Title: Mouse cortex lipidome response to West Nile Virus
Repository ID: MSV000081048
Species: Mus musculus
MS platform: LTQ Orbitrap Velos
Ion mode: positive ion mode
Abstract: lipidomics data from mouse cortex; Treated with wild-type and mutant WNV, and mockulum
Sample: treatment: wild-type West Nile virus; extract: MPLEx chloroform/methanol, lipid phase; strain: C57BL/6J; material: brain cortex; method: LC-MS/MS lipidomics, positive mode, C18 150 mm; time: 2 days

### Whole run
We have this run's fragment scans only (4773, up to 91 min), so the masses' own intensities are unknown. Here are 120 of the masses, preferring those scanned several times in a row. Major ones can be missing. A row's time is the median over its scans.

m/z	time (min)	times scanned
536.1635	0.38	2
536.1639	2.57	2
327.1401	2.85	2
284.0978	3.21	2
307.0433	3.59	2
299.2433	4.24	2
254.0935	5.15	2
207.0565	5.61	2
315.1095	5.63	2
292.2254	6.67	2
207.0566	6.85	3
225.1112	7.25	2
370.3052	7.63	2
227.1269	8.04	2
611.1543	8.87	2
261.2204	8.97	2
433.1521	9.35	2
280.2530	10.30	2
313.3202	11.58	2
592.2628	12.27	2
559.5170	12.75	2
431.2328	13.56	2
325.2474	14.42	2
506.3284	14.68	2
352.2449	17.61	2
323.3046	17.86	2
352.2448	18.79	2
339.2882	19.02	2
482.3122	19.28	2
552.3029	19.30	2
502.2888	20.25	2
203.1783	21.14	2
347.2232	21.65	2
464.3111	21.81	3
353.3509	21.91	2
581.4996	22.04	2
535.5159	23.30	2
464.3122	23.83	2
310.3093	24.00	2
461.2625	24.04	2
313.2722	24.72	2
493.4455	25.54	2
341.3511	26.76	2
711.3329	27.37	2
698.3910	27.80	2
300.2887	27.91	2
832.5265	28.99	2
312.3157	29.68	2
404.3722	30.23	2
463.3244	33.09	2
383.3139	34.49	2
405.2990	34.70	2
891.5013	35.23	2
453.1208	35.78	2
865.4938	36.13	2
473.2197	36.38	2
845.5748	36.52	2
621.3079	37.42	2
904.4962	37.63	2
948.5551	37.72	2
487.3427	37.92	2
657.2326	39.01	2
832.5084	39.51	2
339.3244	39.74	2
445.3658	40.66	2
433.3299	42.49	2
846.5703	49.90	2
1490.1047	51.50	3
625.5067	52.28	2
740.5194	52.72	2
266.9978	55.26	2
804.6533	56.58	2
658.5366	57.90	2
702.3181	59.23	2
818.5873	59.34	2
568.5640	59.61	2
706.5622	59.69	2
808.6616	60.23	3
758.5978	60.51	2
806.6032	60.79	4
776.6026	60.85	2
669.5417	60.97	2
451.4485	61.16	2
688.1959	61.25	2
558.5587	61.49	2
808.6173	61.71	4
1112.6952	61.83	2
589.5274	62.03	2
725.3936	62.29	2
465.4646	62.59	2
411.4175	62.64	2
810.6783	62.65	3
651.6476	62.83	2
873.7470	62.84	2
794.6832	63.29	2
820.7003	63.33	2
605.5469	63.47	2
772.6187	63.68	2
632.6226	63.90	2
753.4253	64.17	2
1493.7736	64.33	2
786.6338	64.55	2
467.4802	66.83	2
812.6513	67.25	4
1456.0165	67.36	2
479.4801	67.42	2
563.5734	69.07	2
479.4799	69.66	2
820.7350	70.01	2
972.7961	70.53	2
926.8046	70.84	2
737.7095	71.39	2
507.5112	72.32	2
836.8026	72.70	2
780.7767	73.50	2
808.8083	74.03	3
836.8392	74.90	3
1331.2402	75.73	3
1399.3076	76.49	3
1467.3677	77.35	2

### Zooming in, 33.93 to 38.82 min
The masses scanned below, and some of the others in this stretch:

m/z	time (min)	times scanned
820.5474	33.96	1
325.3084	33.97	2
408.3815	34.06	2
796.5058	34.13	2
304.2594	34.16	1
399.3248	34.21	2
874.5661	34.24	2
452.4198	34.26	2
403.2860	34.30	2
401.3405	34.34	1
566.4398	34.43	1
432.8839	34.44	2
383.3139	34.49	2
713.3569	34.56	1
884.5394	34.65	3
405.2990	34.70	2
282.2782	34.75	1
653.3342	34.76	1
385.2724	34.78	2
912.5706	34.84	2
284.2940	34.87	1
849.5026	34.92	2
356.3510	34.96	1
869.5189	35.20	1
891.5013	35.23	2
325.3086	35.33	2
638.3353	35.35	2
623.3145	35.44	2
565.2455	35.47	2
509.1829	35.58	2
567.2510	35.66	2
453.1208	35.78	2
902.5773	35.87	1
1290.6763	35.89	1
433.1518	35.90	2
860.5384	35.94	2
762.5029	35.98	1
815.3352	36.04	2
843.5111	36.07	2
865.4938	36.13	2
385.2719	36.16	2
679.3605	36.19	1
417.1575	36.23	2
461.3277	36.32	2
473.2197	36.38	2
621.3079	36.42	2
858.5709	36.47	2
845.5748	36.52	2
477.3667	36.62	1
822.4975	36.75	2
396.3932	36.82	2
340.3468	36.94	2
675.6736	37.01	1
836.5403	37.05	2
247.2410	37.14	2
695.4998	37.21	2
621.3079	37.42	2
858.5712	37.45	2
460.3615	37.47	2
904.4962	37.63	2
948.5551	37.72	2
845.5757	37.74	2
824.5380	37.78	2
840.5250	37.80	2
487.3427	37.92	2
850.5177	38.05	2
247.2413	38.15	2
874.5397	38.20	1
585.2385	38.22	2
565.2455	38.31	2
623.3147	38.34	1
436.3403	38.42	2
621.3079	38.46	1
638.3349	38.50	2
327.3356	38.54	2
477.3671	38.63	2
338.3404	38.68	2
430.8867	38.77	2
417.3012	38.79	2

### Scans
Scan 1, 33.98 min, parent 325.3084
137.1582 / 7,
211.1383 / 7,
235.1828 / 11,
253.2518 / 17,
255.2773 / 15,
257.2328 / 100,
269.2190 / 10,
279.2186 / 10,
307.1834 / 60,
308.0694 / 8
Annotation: Tentative composition C21H41O2+. This scan alone may not settle the call. Much of the strong signal is not assigned to this ion.

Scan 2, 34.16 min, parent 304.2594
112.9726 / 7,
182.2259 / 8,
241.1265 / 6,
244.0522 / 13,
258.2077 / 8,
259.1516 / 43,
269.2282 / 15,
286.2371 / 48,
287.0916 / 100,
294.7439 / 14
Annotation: The ion is C18H35NNaO+. Another ion of the same compound would help confirm this.

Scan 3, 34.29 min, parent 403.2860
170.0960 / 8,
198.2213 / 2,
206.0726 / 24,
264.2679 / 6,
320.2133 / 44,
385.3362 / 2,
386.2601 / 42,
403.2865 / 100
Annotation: Precursor loses NH3 to 386.2601. Formula candidates: C25H40ClN2+, score 0.50. If right, neutral C25H39ClN2, [M+H]+. Assuming C25H40ClN2+: fragments: 386.2601 C25H37ClN+, 320.2133 C20H31ClN+, 264.2679 C18H34N+, 206.0726 C12H13ClN+, 198.2213 C13H28N+, 170.0960 C12H12N+.

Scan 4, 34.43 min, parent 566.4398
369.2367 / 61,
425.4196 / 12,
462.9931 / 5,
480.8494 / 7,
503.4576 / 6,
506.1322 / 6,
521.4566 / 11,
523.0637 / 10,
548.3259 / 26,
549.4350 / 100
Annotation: Tentative composition C33H60NO6+.

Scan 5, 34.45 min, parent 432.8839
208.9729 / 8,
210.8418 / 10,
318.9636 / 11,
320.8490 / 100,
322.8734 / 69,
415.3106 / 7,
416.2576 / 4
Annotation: Reads as inorganic or metal-containing ion. This scan alone may not settle the call. Estimated probability 0.78.

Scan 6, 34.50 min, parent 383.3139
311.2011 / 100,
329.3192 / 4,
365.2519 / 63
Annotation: The ion is C23H43O4+. This scan alone may not settle the call. Much of the strong signal is not assigned to this ion.

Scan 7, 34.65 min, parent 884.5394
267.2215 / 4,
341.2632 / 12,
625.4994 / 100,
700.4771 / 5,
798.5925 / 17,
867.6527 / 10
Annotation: Tentative composition C50H79NO10P+. This scan alone may not settle the call. Estimated probability 0.70.
Assigned peaks:
- 625.4994 = C44H65O2+

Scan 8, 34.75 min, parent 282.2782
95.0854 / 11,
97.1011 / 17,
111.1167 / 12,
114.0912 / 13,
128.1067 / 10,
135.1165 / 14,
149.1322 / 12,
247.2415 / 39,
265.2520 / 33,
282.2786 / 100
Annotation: A weak lead: FA 18:1 amide, C18H35NO, [M+H]+. Estimated probability 0.50.
Assigned peaks:
- 282.2786 = C18H36NO+ precursor
- 265.2520 = C18H33O+
- 247.2415 = C18H31+
- 149.1322 = C11H17+
- 135.1165 = C10H15+
- 128.1067 = C7H14NO+
- 114.0912 = C6H12NO+
- 111.1167 = C8H15+
- 97.1011 = C7H13+
- 95.0854 = C7H11+

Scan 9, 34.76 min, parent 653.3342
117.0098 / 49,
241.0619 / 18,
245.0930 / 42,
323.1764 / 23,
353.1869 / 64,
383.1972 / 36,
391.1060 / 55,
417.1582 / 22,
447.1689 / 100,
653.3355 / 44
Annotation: Tentative composition C34H55O8P2+. Estimated probability 0.57.
Assigned peaks:
- 653.3355 = C34H55O8P2+ precursor
- 447.1689 = C20H33O7P2+
- 417.1582 = C19H31O6P2+
- 391.1060 = C16H25O7P2+
- 383.1972 = C20H32O5P+
- 353.1869 = C19H30O4P+
- 323.1764 = C18H28O3P+
- 245.0930 = C11H18O4P+
- 241.0619 = C11H14O4P+

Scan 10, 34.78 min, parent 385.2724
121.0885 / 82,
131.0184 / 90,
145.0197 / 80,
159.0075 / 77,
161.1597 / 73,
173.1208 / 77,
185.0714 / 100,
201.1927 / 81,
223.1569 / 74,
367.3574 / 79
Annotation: Unknown.

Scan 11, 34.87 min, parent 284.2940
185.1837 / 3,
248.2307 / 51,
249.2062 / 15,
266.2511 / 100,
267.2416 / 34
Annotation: Tentative composition C18H38NO+. Much of the strong signal is not assigned to this ion.

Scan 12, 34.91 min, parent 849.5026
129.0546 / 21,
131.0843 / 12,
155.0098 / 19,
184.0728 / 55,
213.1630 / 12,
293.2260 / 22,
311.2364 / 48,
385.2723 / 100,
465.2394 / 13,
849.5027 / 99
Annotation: By mass alone: 129.0546 C6H9O3+.

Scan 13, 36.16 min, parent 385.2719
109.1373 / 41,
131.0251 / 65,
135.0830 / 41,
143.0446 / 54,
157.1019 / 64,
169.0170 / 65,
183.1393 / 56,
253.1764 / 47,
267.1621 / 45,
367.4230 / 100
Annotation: The ion is C25H37O3+. This scan alone may not settle the call. Much of the strong signal is not assigned to this ion.

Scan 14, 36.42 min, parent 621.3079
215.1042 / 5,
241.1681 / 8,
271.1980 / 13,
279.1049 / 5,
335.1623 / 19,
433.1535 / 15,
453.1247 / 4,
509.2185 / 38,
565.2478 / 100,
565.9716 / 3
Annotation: Likely formula C33H50O7P2 ([M+H]+, ion C33H51O7P2+). Estimated probability 0.89. Class: Benzene and substituted derivatives. This scan alone may not settle the call.
Assigned peaks:
- 565.2478 = C29H43O7P2+
- 509.2185 = C26H39O6P2+
- 433.1535 = C19H31O7P2+
Structure candidates for C33H50O7P2 [M+H]+, most likely first:
- CC(C)(C)c1ccc(OP2OCC3(CO2)COP(=O)(Oc2ccc(C(C)(C)C)cc2C(C)(C)C)OC3)c(C(C)(C)C)c1, p=0.29
- CC(C)(C)c1ccc(OP2(=O)OCC3(CO2)COP(=O)(c2ccc(C(C)(C)C)cc2C(C)(C)C)OC3)c(C(C)(C)C)c1 (in silico), p=0.03
- not listed, p=0.68

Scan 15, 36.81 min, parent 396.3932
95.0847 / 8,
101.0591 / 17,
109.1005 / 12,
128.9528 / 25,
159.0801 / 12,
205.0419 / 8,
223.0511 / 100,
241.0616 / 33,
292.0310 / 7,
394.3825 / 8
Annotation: By mass alone: 109.1005 C8H13+, 95.0847 C7H11+.

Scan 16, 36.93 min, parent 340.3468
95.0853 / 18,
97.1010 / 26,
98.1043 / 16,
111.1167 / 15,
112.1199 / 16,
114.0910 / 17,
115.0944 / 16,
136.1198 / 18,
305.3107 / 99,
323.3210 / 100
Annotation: Precursor loses NH3 to 323.3210, H2O + NH3 to 305.3107. By mass alone: 114.0910 C6H12NO+, 111.1167 C8H15+, 97.1010 C7H13+, 95.0853 C7H11+.

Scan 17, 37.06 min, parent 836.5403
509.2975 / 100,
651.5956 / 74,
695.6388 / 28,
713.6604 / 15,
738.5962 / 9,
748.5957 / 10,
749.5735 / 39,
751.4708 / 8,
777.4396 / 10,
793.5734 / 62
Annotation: Tentative composition C46H79NO10P+.

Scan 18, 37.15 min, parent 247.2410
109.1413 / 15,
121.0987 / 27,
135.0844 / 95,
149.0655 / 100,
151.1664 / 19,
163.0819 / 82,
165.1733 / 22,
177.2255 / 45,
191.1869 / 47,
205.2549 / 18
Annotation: The ion is C18H31+. This scan alone may not settle the call. Much of the strong signal is not assigned to this ion.

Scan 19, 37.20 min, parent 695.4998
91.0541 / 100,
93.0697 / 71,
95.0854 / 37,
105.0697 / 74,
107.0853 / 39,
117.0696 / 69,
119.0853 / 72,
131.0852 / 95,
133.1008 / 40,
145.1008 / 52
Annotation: Tentative composition C47H67O4+.
Assigned peaks:
- 145.1008 = C11H13+
- 133.1008 = C10H13+
- 131.0852 = C10H11+
- 119.0853 = C9H11+
- 117.0696 = C9H9+
- 107.0853 = C8H11+
- 105.0697 = C8H9+
- 95.0854 = C7H11+
- 93.0697 = C7H9+
- 91.0541 = C7H7+

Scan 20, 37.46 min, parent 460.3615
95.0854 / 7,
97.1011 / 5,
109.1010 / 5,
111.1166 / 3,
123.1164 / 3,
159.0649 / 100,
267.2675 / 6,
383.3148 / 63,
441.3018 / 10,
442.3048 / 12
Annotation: Tentative composition C25H50NO6+.
Assigned peaks:
- 383.3148 = C23H43O4+
- 267.2675 = C18H35O+
- 159.0649 = C7H11O4+
- 109.1010 = C8H13+
- 97.1011 = C7H13+
- 95.0854 = C7H11+

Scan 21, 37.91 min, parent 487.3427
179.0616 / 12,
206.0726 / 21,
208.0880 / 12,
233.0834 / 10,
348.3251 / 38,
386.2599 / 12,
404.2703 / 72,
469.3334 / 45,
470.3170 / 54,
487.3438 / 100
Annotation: Precursor loses NH3 to 470.3170, H2O to 469.3334. Formula candidates: C30H48ClN2O+, score 0.53. If right, neutral C30H47ClN2O, [M+H]+. Assuming C30H48ClN2O+: assigned ions: 470.3170 C30H45ClNO+, 469.3334 C30H46ClN2+, 404.2703 C25H39ClNO+, 386.2599 C25H37ClN+, 348.3251 C23H42NO+, 233.0834 C13H14ClN2+, 208.0880 C12H15ClN+, 206.0726 C12H13ClN+, 179.0616 C11H12Cl+.

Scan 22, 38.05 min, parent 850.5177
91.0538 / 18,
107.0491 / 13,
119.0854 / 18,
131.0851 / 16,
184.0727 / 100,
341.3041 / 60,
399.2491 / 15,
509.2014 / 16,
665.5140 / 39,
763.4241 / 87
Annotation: Likely formula C46H76NO11P ([M+H]+, ion C46H77NO11P+). Estimated probability 0.76. Class: Glycerophospholipids.
Assigned peaks:
- 665.5140 = C43H69O5+
- 399.2491 = C18H40O7P+
- 341.3041 = C21H41O3+
- 184.0727 = C5H15NO4P+
- 131.0851 = C10H11+
- 119.0854 = C9H11+
- 107.0491 = C7H7O+
- 91.0538 = C7H7+

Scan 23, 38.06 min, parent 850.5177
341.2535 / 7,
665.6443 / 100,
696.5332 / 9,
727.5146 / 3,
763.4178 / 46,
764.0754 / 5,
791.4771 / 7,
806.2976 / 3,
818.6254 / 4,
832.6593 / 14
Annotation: Tentative composition C46H77NO11P+. This scan alone may not settle the call. Much of the strong signal is not assigned to this ion.

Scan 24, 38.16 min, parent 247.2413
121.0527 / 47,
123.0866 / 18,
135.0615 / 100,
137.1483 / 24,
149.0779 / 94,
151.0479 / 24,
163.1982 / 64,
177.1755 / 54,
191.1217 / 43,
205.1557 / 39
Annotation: The ion is C18H31+. This scan alone may not settle the call. Much of the strong signal is not assigned to this ion.

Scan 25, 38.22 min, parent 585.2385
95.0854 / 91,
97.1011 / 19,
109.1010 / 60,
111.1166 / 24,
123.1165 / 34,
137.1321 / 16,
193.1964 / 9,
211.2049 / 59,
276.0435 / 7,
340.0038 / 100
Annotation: By mass alone: 137.1321 C10H17+, 123.1165 C9H15+, 111.1166 C8H15+, 109.1010 C8H13+, 97.1011 C7H13+, 95.0854 C7H11+.

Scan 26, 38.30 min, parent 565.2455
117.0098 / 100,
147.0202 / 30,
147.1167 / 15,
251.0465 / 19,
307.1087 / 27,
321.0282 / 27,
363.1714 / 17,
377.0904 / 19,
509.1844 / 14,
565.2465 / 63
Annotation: Precursor loses C4H8 to 509.1844. By mass alone: 147.1167 C11H15+. Formula candidates: C29H43O7P2+, score 0.15.

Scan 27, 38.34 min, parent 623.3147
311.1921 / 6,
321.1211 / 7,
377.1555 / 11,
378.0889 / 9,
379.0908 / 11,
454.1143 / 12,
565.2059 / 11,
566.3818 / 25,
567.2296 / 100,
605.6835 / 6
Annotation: Tentative composition C33H51O7P2+. What was isolated is the M+2 isotope of that ion.

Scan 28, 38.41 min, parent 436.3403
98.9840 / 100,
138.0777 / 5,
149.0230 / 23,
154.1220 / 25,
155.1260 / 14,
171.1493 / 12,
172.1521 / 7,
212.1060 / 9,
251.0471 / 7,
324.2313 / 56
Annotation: Tentative composition C26H46NO4+. This scan alone may not settle the call.

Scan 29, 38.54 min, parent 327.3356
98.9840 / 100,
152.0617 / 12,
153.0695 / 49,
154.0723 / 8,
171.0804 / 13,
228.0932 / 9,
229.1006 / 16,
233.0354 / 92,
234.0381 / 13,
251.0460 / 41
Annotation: No confident match or formula.

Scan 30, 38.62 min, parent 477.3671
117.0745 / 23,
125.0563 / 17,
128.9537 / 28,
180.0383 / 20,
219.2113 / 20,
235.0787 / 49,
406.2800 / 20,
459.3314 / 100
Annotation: Tentative composition C28H49N2O4+. This scan alone may not settle the call. Estimated probability 0.73.
Assigned peaks:
- 459.3314 = C28H45NO4+•
- 406.2800 = C23H38N2O4+•
- 219.2113 = C16H27+
- 125.0563 = C2H9N2O4+

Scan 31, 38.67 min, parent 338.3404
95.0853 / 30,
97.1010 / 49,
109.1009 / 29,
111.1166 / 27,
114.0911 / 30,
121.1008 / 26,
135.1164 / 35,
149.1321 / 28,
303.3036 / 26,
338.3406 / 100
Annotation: Likely formula C22H43NO ([M+H]+, ion C22H44NO+). Estimated probability 0.95. Class: Fatty Acyls.
Assigned peaks:
- 338.3406 = C22H44NO+ precursor
- 303.3036 = C22H39+
- 149.1321 = C11H17+
- 135.1164 = C10H15+
- 121.1008 = C9H13+
- 114.0911 = C6H12NO+
- 111.1166 = C8H15+
- 109.1009 = C8H13+
- 97.1010 = C7H13+
- 95.0853 = C7H11+

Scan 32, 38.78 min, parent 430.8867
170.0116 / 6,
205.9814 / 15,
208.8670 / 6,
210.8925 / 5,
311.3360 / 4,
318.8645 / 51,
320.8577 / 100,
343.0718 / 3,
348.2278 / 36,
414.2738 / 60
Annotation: Reads as inorganic or metal-containing ion. Estimated probability 0.80.

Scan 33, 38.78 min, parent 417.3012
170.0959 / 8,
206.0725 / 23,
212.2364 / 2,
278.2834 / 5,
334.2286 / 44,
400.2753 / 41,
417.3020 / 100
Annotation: Precursor loses NH3 to 400.2753. By mass alone: 170.0959 C12H12N+. Formula candidates: C26H42ClN2+, score 0.48.

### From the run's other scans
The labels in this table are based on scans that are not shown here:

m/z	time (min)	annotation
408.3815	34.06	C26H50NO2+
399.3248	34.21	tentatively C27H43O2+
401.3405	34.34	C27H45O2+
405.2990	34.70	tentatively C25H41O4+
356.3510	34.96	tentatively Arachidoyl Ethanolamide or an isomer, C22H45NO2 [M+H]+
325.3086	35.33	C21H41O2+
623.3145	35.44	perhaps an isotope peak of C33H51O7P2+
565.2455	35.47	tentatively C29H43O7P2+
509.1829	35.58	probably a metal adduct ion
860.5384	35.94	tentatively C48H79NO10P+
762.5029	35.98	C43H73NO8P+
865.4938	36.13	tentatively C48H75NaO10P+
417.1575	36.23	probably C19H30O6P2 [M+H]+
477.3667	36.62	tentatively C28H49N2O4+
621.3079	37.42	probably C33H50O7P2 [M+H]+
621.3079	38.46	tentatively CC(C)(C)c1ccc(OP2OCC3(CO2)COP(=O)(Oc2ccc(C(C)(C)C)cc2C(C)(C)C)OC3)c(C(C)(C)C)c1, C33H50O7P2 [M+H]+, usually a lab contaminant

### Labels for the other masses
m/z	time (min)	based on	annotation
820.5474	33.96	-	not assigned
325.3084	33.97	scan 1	tentatively C21H41O2+ (the spectrum may be mixed)
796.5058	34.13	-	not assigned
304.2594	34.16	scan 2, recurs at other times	probably C18H35NNaO+ (perhaps background, or a peak's tail)
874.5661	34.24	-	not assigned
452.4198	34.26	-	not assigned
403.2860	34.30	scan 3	not assigned
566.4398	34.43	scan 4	tentatively C33H60NO6+
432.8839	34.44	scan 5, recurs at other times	probably an inorganic or metal-containing ion (perhaps background, or a peak's tail)
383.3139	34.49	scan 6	probably C23H43O4+ (the spectrum may be mixed)
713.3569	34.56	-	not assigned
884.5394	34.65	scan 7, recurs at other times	tentatively C50H79NO10P+ (perhaps background, or a peak's tail)
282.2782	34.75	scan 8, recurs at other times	tentatively FA 18:1 amide, C18H35NO [M+H]+, usually a lab contaminant (perhaps background, or a peak's tail)
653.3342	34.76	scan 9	tentatively C34H55O8P2+
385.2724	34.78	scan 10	not assigned
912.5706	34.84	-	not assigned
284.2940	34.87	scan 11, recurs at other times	tentatively C18H38NO+ (the spectrum may be mixed) (perhaps background, or a peak's tail)
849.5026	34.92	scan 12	not assigned
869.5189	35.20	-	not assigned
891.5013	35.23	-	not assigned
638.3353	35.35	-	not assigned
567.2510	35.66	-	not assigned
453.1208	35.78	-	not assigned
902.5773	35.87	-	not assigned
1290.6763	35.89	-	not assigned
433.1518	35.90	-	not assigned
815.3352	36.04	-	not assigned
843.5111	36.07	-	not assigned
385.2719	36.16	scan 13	probably C25H37O3+ (the spectrum may be mixed)
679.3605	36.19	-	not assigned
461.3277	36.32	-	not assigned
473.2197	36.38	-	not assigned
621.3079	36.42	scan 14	probably C33H50O7P2 [M+H]+
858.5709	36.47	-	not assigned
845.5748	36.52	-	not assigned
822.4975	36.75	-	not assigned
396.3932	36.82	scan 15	not assigned
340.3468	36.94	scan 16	not assigned
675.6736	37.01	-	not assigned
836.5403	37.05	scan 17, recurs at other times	tentatively C46H79NO10P+ (perhaps background, or a peak's tail)
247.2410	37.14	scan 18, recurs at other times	probably C18H31+ (the spectrum may be mixed) (perhaps background, or a peak's tail)
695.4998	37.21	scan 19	tentatively C47H67O4+
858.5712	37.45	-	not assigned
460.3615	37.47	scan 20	tentatively C25H50NO6+
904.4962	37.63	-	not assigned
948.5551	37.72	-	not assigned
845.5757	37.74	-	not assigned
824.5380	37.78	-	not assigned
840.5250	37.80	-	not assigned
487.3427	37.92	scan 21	not assigned
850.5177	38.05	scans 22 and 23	probably C46H76NO11P [M+H]+
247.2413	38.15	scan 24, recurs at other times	probably C18H31+ (the spectrum may be mixed) (perhaps background, or a peak's tail)
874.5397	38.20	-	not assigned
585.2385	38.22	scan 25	not assigned
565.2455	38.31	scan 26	not assigned
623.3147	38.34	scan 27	perhaps an isotope peak of C33H51O7P2+
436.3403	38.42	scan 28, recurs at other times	tentatively C26H46NO4+ (perhaps background, or a peak's tail)
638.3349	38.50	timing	probably [M+NH4]+ of the molecule that gives 621.3079 (C33H50O7P2), usually a lab contaminant
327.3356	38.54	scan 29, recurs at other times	not assigned (perhaps background, or a peak's tail)
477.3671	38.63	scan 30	tentatively C28H49N2O4+
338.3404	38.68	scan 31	probably C22H43NO [M+H]+
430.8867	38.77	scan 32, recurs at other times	probably an inorganic or metal-containing ion (perhaps background, or a peak's tail)
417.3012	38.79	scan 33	not assigned

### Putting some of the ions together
- At 38.46 min, 2 masses probably come from one molecule, tentatively CC(C)(C)c1ccc(OP2OCC3(CO2)COP(=O)(Oc2ccc(C(C)(C)C)cc2C(C)(C)C)OC3)c(C(C)(C)C)c1 (C33H50O7P2), usually a lab contaminant: 621.3079 [M+H]+ and 638.3349 [M+NH4]+.